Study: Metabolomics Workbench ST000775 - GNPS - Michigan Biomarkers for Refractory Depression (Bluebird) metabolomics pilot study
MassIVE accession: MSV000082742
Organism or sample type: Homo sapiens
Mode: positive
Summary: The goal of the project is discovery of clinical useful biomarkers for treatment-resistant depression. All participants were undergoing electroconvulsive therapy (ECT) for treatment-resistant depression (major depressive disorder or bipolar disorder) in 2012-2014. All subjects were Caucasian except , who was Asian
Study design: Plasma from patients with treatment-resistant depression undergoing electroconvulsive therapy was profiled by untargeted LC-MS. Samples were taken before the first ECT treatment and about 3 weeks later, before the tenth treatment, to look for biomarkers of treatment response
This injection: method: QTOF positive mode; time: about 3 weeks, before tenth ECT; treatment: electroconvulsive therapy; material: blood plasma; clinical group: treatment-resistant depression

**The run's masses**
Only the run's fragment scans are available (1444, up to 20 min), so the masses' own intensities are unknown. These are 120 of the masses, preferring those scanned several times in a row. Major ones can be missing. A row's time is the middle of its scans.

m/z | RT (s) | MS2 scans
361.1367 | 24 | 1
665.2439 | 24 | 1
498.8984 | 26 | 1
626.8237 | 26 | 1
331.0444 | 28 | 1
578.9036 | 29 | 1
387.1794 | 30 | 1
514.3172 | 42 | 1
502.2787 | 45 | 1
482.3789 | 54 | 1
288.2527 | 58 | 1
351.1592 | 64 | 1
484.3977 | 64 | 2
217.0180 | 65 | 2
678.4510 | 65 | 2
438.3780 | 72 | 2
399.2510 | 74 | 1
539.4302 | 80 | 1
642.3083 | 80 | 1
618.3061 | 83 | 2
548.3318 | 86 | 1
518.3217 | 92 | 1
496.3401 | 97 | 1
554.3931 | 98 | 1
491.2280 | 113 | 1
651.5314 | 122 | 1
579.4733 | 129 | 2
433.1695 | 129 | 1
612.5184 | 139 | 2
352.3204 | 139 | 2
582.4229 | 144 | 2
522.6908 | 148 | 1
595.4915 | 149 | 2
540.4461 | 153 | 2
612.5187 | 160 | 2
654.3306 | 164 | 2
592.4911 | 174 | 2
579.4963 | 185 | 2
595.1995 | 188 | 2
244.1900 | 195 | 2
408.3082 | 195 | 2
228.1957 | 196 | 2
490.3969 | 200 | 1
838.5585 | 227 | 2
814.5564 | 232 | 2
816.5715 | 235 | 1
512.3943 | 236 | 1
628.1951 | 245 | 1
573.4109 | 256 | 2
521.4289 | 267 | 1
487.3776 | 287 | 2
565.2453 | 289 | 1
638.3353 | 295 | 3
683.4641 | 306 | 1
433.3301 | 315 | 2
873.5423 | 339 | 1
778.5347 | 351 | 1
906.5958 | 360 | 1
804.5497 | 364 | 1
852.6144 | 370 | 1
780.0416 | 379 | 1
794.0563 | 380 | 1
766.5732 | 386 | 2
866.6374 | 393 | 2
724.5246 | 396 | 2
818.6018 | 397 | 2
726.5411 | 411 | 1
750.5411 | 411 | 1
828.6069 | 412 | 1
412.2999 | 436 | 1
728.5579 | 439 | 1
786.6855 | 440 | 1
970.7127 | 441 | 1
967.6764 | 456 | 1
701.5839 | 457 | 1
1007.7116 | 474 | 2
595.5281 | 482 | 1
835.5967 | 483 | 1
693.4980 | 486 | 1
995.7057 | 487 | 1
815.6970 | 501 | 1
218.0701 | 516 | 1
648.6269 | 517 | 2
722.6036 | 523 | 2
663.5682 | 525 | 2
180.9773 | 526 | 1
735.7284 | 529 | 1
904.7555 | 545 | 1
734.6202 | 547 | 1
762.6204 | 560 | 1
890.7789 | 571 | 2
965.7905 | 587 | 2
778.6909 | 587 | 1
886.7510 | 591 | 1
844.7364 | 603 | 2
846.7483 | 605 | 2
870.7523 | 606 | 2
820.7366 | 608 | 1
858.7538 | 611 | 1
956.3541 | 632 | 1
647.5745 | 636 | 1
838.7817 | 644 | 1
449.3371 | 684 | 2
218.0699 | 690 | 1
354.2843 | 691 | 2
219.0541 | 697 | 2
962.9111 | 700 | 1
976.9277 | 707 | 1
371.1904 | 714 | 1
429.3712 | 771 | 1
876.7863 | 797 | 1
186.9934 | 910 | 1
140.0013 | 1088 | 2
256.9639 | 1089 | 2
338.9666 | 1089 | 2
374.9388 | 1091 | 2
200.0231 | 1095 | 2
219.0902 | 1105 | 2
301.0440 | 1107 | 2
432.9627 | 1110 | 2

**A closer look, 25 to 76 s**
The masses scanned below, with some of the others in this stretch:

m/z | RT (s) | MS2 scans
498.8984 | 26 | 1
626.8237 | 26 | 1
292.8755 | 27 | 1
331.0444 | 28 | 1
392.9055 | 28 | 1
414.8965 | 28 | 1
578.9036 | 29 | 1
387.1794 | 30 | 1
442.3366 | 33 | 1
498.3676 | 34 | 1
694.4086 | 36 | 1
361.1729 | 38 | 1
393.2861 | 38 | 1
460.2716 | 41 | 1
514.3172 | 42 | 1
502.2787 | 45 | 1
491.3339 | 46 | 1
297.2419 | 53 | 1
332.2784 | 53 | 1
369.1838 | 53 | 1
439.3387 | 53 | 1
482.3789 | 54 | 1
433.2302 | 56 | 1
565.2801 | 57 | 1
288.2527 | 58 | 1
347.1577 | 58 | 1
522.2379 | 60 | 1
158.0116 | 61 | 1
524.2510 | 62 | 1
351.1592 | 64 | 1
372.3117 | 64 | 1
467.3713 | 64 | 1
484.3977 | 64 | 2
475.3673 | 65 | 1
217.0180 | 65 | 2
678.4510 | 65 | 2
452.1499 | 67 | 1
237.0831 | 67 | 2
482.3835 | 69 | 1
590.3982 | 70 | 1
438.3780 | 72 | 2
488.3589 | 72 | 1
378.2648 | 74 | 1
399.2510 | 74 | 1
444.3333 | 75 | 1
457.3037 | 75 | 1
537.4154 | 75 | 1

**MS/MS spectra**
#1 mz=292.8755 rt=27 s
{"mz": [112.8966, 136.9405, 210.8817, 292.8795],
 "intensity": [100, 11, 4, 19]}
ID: Likely salt cluster ion: C2H6O6ClPNaK2+.

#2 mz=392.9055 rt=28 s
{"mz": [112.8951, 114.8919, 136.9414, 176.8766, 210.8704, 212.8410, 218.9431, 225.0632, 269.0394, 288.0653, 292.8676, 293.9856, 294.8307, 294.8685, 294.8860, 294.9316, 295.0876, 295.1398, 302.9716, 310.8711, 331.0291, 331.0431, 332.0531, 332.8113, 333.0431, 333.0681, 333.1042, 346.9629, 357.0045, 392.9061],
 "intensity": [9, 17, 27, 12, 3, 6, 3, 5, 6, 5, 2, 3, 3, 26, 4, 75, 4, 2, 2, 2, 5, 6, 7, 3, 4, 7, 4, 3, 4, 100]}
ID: Reads as inorganic or metal-containing ion.

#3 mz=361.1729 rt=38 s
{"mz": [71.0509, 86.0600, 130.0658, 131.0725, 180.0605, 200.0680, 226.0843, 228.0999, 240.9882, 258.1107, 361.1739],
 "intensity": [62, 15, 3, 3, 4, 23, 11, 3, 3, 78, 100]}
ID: Likely formula C17H23F3N2O3 ([M+H]+, ion C17H24F3N2O3+).
Chance of each structure for C17H23F3N2O3 [M+H]+:
  COCCCCC(=NOCCNC(C)=O)c1ccc(C(F)(F)F)cc1 (in silico) 17%
  not listed 83%
Assigned peaks:
  86.0600: C4H8NO+
  200.0680: C10H9F3N+
  226.0843: C12H11F3N+
  361.1739: C17H24F3N2O3+ (precursor)

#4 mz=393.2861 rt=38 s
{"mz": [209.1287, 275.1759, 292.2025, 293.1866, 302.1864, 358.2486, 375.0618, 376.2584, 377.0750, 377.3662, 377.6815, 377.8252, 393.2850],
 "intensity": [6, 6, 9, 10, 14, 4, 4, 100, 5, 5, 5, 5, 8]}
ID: Tentatively CC(C)(C)C(=O)Nc1cc(NC(=O)C(C)(C)C)cc(NC(=O)C(C)(C)C)c1 (C21H33N3O3, [M+NH4]+). Likely class: Benzene and substituted derivatives.
Chance of each structure for C21H33N3O3 [M+NH4]+:
  CC(C)(C)C(=O)Nc1cc(NC(=O)C(C)(C)C)cc(NC(=O)C(C)(C)C)c1 64%
  N-[3,5-bis(2-methylbutanoylamino)phenyl]-2-methylbutanamide, CCC(C)C(=O)Nc1cc(NC(=O)C(C)CC)cc(NC(=O)C(C)CC)c1 5%
  not listed 31%
Assigned peaks:
  209.1287: C11H17N2O2+
  275.1759: C16H23N2O2+
  292.2025: C16H26N3O2+
  293.1866: C16H25N2O3+
  302.1864: C19H26O3+•
  376.2584: C21H34N3O3+ loss of NH3
  393.2850: C21H37N4O3+ (precursor)

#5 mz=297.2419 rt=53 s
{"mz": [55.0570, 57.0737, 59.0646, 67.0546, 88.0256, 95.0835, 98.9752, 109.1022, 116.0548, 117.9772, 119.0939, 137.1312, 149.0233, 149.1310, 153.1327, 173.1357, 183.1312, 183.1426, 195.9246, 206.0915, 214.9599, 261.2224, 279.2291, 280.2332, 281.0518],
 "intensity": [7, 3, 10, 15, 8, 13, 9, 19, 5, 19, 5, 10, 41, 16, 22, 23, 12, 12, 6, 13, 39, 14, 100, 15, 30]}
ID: Losses from the precursor: 2 H2O to 261.2224. Low-mass fragments fit 109.1022 C8H13+, 67.0546 C5H7+.

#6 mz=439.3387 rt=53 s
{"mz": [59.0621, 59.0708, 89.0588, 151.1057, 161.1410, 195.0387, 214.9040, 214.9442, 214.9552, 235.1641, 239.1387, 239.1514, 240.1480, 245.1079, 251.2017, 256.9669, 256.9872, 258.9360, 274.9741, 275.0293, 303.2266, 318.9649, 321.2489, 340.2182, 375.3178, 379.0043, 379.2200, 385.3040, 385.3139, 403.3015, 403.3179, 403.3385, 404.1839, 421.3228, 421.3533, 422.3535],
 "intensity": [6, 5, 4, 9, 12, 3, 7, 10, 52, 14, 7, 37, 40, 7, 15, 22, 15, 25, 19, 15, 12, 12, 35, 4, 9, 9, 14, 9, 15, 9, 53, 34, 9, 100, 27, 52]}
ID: Losses from the precursor: 2 H2O to 403.3179. Low-mass fragments fit 161.1410 C6H17N4O+.

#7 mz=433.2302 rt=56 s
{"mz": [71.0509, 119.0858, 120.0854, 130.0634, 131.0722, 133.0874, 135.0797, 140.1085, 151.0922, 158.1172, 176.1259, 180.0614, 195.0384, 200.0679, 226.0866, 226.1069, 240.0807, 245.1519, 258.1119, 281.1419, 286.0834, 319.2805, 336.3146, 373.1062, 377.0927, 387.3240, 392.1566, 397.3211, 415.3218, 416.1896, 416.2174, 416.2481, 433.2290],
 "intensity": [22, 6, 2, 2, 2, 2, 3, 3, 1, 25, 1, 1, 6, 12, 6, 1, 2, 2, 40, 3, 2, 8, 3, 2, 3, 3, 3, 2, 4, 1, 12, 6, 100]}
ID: Low-mass fragments fit 140.1085 C8H14NO+, 119.0858 C9H11+.

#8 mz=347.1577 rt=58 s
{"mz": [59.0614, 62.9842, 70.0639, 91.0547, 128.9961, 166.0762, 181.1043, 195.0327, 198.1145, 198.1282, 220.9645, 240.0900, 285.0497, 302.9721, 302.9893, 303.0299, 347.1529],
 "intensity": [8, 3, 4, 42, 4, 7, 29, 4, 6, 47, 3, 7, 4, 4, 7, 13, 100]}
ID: Low-mass fragments fit 91.0547 C7H7+, 59.0614 C2H7N2+. Often a marker: 91.0547 (benzyl or tropylium); isomers are possible.

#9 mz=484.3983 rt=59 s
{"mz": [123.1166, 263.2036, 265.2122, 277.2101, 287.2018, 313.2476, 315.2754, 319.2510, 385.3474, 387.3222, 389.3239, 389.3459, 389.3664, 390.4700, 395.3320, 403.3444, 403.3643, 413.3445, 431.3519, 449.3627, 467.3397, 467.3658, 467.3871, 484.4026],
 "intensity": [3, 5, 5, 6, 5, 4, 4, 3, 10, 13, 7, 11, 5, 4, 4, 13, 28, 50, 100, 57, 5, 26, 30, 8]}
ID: Best ion formula, uncertain: C28H54NO5+.
Assigned peaks:
  385.3474: C27H45O+
  403.3444: C23H47O5+ loss of C5H7N
  413.3445: C28H45O2+
  431.3519: C28H47O3+ loss of 2 H2O + NH3
  449.3627: C28H49O4+ loss of H2O + NH3
  484.4026: C28H54NO5+ (precursor)

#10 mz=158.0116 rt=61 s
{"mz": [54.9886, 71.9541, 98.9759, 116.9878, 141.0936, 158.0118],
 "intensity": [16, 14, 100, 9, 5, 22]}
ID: Reads as inorganic or metal-containing ion.

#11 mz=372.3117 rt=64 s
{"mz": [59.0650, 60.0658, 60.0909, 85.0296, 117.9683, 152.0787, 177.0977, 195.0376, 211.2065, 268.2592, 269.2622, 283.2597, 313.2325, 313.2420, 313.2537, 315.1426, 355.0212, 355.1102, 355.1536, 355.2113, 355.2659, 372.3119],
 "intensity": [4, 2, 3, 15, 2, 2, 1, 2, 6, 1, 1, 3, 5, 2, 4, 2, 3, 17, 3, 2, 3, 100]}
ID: Best ion formula, uncertain: C21H42NO4+. This scan alone may not settle the call.

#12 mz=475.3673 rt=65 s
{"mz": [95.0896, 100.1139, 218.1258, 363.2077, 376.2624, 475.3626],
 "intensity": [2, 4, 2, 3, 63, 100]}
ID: Candidate ion formulas, none certain: C32H47N2O+, score 0.25.

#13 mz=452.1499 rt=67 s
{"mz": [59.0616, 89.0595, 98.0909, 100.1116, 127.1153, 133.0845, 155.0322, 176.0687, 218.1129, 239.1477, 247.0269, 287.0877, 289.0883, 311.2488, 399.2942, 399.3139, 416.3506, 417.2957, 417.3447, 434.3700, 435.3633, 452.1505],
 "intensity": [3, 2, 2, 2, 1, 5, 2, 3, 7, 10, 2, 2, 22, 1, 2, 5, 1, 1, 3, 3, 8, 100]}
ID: Low-mass fragments fit 100.1116 C6H14N+, 89.0595 C4H9O2+, 59.0616 C2H7N2+.

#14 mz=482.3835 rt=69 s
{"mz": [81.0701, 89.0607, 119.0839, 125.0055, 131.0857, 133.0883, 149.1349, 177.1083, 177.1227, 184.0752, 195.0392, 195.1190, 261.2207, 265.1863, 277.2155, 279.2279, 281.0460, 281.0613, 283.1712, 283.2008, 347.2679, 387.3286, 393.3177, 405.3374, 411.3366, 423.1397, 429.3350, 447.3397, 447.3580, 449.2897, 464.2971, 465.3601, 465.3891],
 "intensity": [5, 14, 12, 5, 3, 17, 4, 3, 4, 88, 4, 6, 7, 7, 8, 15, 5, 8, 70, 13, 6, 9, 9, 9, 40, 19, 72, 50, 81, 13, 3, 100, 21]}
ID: Losses from the precursor: NH3 to 465.3601. Low-mass fragments fit 89.0607 C4H9O2+, 81.0701 C6H9+.

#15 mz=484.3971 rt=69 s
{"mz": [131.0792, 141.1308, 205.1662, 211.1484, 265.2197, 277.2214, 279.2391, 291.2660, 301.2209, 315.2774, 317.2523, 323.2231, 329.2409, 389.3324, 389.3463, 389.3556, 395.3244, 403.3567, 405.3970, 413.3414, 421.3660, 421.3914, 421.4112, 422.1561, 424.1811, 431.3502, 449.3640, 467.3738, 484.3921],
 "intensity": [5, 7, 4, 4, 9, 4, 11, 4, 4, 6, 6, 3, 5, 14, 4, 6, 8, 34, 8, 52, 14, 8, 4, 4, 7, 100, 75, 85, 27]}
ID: Best ion formula, uncertain: C28H54NO5+.
Assigned peaks:
  389.3324: C25H43NO2+•
  403.3567: C27H47O2+
  413.3414: C28H45O2+
  421.3660: C27H49O3+ loss of CH5NO2
  431.3502: C28H47O3+ loss of 2 H2O + NH3
  449.3640: C28H49O4+ loss of H2O + NH3
  467.3738: C28H51O5+ loss of NH3

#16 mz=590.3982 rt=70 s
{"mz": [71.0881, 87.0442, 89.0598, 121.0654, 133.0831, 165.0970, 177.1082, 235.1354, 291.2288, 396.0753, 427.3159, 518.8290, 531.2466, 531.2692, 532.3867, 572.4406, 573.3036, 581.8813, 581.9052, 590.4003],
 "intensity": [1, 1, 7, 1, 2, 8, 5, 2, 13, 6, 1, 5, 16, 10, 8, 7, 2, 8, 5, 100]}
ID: Low-mass fragments fit 89.0598 C4H9O2+, 87.0442 C4H7O2+. Often a marker: 89.0598 (polyethylene glycol unit); isomers are possible.

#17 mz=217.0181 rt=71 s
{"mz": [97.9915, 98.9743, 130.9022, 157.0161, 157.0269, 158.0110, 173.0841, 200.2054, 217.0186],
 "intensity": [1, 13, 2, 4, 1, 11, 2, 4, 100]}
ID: Likely iron adduct ion: FeC10H11NO+.

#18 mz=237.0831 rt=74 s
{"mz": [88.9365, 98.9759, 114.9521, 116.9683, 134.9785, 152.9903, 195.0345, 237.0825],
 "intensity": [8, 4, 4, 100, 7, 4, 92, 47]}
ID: Reads as inorganic or metal-containing ion.

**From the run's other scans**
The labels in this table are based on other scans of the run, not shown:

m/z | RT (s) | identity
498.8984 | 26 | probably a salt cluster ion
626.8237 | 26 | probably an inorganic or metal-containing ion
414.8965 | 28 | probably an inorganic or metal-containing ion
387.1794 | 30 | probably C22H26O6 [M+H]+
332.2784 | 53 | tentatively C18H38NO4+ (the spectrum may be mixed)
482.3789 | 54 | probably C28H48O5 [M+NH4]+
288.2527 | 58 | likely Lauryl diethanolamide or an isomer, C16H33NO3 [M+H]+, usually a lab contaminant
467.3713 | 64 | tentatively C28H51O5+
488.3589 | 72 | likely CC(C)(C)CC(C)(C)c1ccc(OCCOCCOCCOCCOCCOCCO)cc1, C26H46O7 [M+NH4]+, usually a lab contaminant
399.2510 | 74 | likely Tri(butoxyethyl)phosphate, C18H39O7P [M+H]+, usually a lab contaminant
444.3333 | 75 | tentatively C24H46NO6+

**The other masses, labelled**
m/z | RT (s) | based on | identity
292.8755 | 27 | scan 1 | probably a salt cluster ion
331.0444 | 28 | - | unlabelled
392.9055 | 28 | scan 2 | probably an inorganic or metal-containing ion
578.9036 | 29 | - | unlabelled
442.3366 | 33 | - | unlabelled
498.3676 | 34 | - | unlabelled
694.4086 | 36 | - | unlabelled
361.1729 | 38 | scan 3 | probably C17H23F3N2O3 [M+H]+
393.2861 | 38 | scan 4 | tentatively CC(C)(C)C(=O)Nc1cc(NC(=O)C(C)(C)C)cc(NC(=O)C(C)(C)C)c1, C21H33N3O3 [M+NH4]+, usually a lab contaminant
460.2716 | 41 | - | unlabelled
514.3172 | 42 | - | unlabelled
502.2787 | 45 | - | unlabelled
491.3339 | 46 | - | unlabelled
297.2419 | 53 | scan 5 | unlabelled
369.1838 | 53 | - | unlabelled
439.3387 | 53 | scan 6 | unlabelled
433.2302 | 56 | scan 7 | unlabelled
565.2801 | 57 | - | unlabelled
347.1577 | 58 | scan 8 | unlabelled
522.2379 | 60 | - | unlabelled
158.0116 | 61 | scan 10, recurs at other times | probably an inorganic or metal-containing ion (perhaps background, or a peak's tail)
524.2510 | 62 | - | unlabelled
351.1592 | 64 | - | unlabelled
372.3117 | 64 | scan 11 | tentatively C21H42NO4+
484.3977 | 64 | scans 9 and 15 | tentatively C28H54NO5+
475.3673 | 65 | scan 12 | unlabelled
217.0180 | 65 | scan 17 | probably an iron adduct ion
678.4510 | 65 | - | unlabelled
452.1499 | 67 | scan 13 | unlabelled
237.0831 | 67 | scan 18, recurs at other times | probably an inorganic or metal-containing ion (perhaps background, or a peak's tail)
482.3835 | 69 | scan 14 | unlabelled
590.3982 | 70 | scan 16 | unlabelled
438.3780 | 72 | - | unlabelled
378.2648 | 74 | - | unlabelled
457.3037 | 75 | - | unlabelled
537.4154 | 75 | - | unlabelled